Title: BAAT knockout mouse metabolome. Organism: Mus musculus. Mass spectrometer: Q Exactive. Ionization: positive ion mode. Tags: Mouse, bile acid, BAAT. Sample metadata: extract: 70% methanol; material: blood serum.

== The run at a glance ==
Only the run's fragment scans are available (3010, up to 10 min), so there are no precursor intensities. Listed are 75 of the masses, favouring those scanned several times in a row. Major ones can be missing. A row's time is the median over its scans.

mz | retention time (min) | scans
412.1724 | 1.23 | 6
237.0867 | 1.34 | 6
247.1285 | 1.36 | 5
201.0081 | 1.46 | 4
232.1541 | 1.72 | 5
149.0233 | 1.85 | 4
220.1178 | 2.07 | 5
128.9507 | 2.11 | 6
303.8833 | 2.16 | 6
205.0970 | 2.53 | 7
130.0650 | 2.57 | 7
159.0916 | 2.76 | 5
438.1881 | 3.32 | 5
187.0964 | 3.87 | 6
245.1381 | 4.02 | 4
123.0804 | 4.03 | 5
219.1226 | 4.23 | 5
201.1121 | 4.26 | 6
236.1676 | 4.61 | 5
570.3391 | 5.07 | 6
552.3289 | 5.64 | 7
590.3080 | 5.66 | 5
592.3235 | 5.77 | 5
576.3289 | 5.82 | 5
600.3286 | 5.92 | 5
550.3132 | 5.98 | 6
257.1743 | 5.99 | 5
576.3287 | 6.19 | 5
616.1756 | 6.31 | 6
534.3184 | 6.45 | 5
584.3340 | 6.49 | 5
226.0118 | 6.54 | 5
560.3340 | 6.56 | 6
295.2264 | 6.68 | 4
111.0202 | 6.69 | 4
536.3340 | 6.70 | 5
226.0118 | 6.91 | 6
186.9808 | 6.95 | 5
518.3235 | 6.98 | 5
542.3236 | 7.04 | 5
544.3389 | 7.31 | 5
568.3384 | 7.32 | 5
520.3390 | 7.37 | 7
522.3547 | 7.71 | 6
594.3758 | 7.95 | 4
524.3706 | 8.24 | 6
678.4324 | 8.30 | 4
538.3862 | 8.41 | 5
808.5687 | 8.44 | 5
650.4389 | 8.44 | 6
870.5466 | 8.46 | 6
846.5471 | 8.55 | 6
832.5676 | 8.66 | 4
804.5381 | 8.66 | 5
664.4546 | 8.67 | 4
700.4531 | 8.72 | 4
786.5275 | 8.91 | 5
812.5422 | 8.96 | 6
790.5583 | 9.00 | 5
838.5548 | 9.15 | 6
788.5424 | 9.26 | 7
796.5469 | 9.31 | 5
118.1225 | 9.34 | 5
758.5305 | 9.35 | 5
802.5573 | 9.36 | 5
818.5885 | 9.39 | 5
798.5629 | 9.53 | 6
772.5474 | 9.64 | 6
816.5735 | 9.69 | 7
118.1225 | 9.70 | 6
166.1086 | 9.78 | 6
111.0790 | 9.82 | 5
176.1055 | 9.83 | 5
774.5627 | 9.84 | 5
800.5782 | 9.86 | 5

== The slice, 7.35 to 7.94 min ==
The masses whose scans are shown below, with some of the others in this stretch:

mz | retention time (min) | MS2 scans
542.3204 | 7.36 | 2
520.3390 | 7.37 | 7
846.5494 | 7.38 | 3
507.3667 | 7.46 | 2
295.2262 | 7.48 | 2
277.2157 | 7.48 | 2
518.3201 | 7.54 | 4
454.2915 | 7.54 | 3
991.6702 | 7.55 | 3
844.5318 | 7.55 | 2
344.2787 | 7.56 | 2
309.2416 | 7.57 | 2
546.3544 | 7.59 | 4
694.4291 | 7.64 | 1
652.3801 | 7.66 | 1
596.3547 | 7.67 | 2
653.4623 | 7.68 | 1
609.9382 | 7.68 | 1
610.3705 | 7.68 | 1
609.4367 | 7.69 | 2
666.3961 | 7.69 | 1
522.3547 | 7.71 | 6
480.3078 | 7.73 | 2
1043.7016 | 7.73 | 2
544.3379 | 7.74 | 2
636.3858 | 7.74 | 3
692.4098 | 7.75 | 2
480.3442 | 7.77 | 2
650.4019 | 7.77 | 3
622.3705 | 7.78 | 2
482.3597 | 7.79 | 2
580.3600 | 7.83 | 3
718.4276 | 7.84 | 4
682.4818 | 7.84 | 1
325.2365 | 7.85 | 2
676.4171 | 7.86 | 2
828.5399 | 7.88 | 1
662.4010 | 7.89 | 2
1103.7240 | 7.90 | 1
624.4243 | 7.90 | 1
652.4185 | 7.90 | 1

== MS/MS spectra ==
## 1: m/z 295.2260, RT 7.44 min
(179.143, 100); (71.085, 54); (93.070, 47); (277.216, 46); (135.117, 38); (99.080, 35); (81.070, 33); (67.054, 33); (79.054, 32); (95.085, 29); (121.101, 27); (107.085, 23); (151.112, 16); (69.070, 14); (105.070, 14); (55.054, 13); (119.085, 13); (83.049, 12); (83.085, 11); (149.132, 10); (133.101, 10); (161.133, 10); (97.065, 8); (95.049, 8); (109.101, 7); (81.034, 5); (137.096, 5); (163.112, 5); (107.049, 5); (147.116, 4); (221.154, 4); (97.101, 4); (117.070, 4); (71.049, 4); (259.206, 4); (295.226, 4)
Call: [M+H]+ of FA 18:3;O, C18H30O3; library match, given at the level the spectrum supports. Only the carbons, unsaturation and extra oxygens of the chain are known.
Peak formulas, by exact mass: 295.226 = precursor; 277.216 = C18H29O2+; 179.143 = C12H19O+; 163.112 = C11H15O+; 161.133 = C12H17+; 151.112 = C10H15O+; 149.132 = C11H17+; 147.116 = C11H15+; 137.096 = C9H13O+; 135.117 = C10H15+; 133.101 = C10H13+; 121.101 = C9H13+; 119.085 = C9H11+; 109.101 = C8H13+; 107.085 = C8H11+; 107.049 = C7H7O+; 105.070 = C8H9+; 99.080 = C6H11O+; 97.101 = C7H13+; 97.065 = C6H9O+; 95.085 = C7H11+; 95.049 = C6H7O+; 93.070 = C7H9+; 83.085 = C6H11+; 83.049 = C5H7O+; 81.070 = C6H9+; 79.054 = C6H7+; 71.085 = C5H11+; 69.070 = C5H9+; 67.054 = C5H7+; 55.054 = C4H7+

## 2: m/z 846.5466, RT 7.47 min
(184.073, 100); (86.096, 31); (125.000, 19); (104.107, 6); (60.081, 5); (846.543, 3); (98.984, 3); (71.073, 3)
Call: Tentatively the lipid PC 36:4;O4 (C44H80NO12P, [M+H]+). Confidence 0.51.
Peak formulas, by exact mass: 846.543 = precursor; 125.000 = C2H6O4P+; 104.107 = C5H14NO+; 86.096 = C5H12N+; 60.081 = C3H10N+

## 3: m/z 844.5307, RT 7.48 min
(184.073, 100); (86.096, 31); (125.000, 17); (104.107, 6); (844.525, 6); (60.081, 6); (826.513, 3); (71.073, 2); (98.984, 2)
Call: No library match. No confident formula. Fragments with one fitting formula: 104.107 C5H14NO+, 86.096 C5H12N+, 60.081 C3H10N+.

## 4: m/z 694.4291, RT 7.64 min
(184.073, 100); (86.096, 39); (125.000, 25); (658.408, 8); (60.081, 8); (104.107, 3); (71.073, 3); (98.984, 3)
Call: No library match. Ranked ion formulas (unconfirmed): C34H65NO11P+, score 0.49; C39H61NNaO8+, score 0.09. Fragments with one fitting formula: 86.096 C5H12N+, 60.081 C3H10N+.

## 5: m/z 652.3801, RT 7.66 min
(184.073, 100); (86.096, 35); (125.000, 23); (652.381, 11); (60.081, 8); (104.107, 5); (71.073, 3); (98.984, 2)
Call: Ion formula probably C31H59NO11P+.
Peak formulas, by exact mass: 652.381 = precursor; 125.000 = C2H6O4P+; 104.107 = C5H14NO+; 86.096 = C5H12N+; 60.081 = C3H10N+

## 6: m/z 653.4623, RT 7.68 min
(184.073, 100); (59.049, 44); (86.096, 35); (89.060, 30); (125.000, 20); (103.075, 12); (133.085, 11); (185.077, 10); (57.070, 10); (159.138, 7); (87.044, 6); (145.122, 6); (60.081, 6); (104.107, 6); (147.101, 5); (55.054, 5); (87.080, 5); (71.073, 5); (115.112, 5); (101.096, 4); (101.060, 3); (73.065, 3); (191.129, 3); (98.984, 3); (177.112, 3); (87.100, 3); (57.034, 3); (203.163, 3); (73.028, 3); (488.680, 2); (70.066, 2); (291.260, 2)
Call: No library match. No confident formula. Fragments with one fitting formula: 159.138 C9H19O2+, 147.101 C7H15O3+, 145.122 C8H17O2+, 133.085 C6H13O3+, 104.107 C5H14NO+, 103.075 C5H11O2+, 89.060 C4H9O2+, 87.044 C4H7O2+, 86.096 C5H12N+, 60.081 C3H10N+, 59.049 C3H7O+, 57.070 C4H9+, 55.054 C4H7+.

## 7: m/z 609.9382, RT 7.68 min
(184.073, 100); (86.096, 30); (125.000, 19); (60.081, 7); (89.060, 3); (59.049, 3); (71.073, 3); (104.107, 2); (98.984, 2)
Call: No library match. No confident formula. Fragments with one fitting formula: 86.096 C5H12N+, 60.081 C3H10N+.

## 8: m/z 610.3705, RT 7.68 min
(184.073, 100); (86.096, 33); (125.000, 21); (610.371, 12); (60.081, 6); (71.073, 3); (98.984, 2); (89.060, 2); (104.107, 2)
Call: Tentatively the lipid PC 21:1;O2 (C29H56NO10P, [M+H]+). Confidence 0.97.
Peak formulas, by exact mass: 610.371 = precursor; 125.000 = C2H6O4P+; 86.096 = C5H12N+; 60.081 = C3H10N+

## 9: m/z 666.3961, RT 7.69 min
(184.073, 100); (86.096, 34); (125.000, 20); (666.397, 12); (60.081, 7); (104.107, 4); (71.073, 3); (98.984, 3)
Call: Probably PC 24:2;O3, C32H60NO11P, as [M+H]+. Confidence 0.80.
Peak formulas, by exact mass: 666.397 = precursor; 125.000 = C2H6O4P+; 86.096 = C5H12N+; 60.081 = C3H10N+

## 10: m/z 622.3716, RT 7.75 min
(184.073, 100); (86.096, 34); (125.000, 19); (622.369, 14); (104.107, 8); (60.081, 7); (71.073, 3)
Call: Composition C30H57NO10P+; not identified further. Confidence 0.97.
Peak formulas, by exact mass: 622.369 = precursor; 125.000 = C2H6O4P+; 104.107 = C5H14NO+; 86.096 = C5H12N+; 60.081 = C3H10N+

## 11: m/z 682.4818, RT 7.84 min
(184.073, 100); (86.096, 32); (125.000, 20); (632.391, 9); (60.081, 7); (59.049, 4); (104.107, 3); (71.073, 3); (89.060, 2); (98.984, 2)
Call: Lipid: PC O-30:5 (C38H68NO7P, [M+H]+).
Peak formulas, by exact mass: 125.000 = C2H6O4P+; 86.096 = C5H12N+; 60.081 = C3H10N+

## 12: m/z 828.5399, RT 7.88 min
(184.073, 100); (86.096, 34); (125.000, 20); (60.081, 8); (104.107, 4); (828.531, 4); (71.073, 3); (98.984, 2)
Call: Ion formula probably C44H79NO11P+. Confidence 0.87.
Peak formulas, by exact mass: 828.531 = precursor; 125.000 = C2H6O4P+; 104.107 = C5H14NO+; 86.096 = C5H12N+; 60.081 = C3H10N+

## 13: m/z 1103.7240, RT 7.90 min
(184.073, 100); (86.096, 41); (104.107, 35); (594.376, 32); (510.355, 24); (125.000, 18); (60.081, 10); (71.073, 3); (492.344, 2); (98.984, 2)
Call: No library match. No confident formula. Fragments with one fitting formula: 104.107 C5H14NO+, 86.096 C5H12N+, 60.081 C3H10N+.

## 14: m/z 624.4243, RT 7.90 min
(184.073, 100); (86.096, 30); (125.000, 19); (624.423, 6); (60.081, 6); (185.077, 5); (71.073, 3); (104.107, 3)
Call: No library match. Ranked ion formulas (unconfirmed): C31H63NO9P+, score 0.18. Fragments with one fitting formula: 86.096 C5H12N+, 60.081 C3H10N+.

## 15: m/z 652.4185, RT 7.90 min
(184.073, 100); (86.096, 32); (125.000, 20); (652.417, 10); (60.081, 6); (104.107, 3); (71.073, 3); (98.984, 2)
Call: Composition C32H63NO10P+; not identified further. Confidence 0.99.
Peak formulas, by exact mass: 652.417 = precursor; 125.000 = C2H6O4P+; 86.096 = C5H12N+; 60.081 = C3H10N+

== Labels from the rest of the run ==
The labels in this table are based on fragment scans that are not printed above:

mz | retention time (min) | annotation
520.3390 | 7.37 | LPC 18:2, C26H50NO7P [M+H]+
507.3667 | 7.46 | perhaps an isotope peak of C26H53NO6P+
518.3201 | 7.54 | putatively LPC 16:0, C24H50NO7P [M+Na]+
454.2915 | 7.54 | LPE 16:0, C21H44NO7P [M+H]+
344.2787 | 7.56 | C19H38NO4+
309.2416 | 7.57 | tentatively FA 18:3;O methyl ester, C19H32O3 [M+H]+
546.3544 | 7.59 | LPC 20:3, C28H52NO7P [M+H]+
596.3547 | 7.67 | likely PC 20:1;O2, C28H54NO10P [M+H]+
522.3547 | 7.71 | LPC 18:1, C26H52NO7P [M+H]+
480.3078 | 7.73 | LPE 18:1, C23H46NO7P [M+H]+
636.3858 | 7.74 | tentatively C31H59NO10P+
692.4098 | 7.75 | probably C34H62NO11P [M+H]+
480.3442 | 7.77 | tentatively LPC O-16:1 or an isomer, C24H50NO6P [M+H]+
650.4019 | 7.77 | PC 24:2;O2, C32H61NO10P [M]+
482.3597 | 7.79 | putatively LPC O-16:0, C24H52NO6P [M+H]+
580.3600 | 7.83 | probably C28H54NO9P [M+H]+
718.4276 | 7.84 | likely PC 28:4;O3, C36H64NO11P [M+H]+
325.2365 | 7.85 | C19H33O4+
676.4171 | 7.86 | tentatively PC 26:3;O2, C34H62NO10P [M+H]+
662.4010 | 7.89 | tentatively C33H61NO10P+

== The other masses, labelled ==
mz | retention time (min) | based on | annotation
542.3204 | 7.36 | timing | probably [M+Na]+ of the molecule that gives 520.3390 (LPC 18:2)
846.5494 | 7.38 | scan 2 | tentatively PC 36:4;O4, C44H80NO12P [M+H]+
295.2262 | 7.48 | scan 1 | putatively FA 18:3;O, C18H30O3 [M+H]+
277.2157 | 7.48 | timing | probably [M+H-H2O]+ of the molecule that gives 295.2262 (putatively FA 18:3;O)
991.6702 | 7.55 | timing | probably [2M+H]+ of the molecule that gives 518.3201 (putatively LPC 16:0)
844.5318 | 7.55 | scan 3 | no label
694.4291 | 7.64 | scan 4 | no label
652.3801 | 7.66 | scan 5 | tentatively C31H59NO11P+
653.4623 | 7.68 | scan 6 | no label
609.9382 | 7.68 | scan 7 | no label
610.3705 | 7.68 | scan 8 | tentatively PC 21:1;O2, C29H56NO10P [M+H]+
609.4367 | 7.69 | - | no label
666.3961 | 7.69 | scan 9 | likely PC 24:2;O3, C32H60NO11P [M+H]+
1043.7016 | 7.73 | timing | probably [2M+H]+ of the molecule that gives 522.3547 (LPC 18:1)
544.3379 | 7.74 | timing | probably [M+Na]+ of the molecule that gives 522.3547 (LPC 18:1)
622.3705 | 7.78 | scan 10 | C30H57NO10P+
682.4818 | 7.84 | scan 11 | PC O-30:5, C38H68NO7P [M+H]+
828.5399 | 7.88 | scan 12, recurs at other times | tentatively C44H79NO11P+ (perhaps background, or a peak's tail)
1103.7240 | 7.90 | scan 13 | no label
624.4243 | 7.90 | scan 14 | no label
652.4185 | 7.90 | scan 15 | C32H63NO10P+

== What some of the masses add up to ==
- At 7.37 min, 2 masses probably come from one molecule, LPC 18:2 (C26H50NO7P): 520.3390 [M+H]+ and 542.3204 [M+Na]+.
- At 7.48 min, 2 masses probably come from one molecule, putatively FA 18:3;O (C18H30O3): 295.2262 [M+H]+ and 277.2157 [M+H-H2O]+.
- At 7.54 min, 2 masses probably come from one molecule, putatively LPC 16:0 (C24H50NO7P): 518.3201 [M+Na]+ and 991.6702 [2M+H]+.
- At 7.71 min, 3 masses probably come from one molecule, LPC 18:1 (C26H52NO7P): 522.3547 [M+H]+, 544.3379 [M+Na]+ and 1043.7016 [2M+H]+.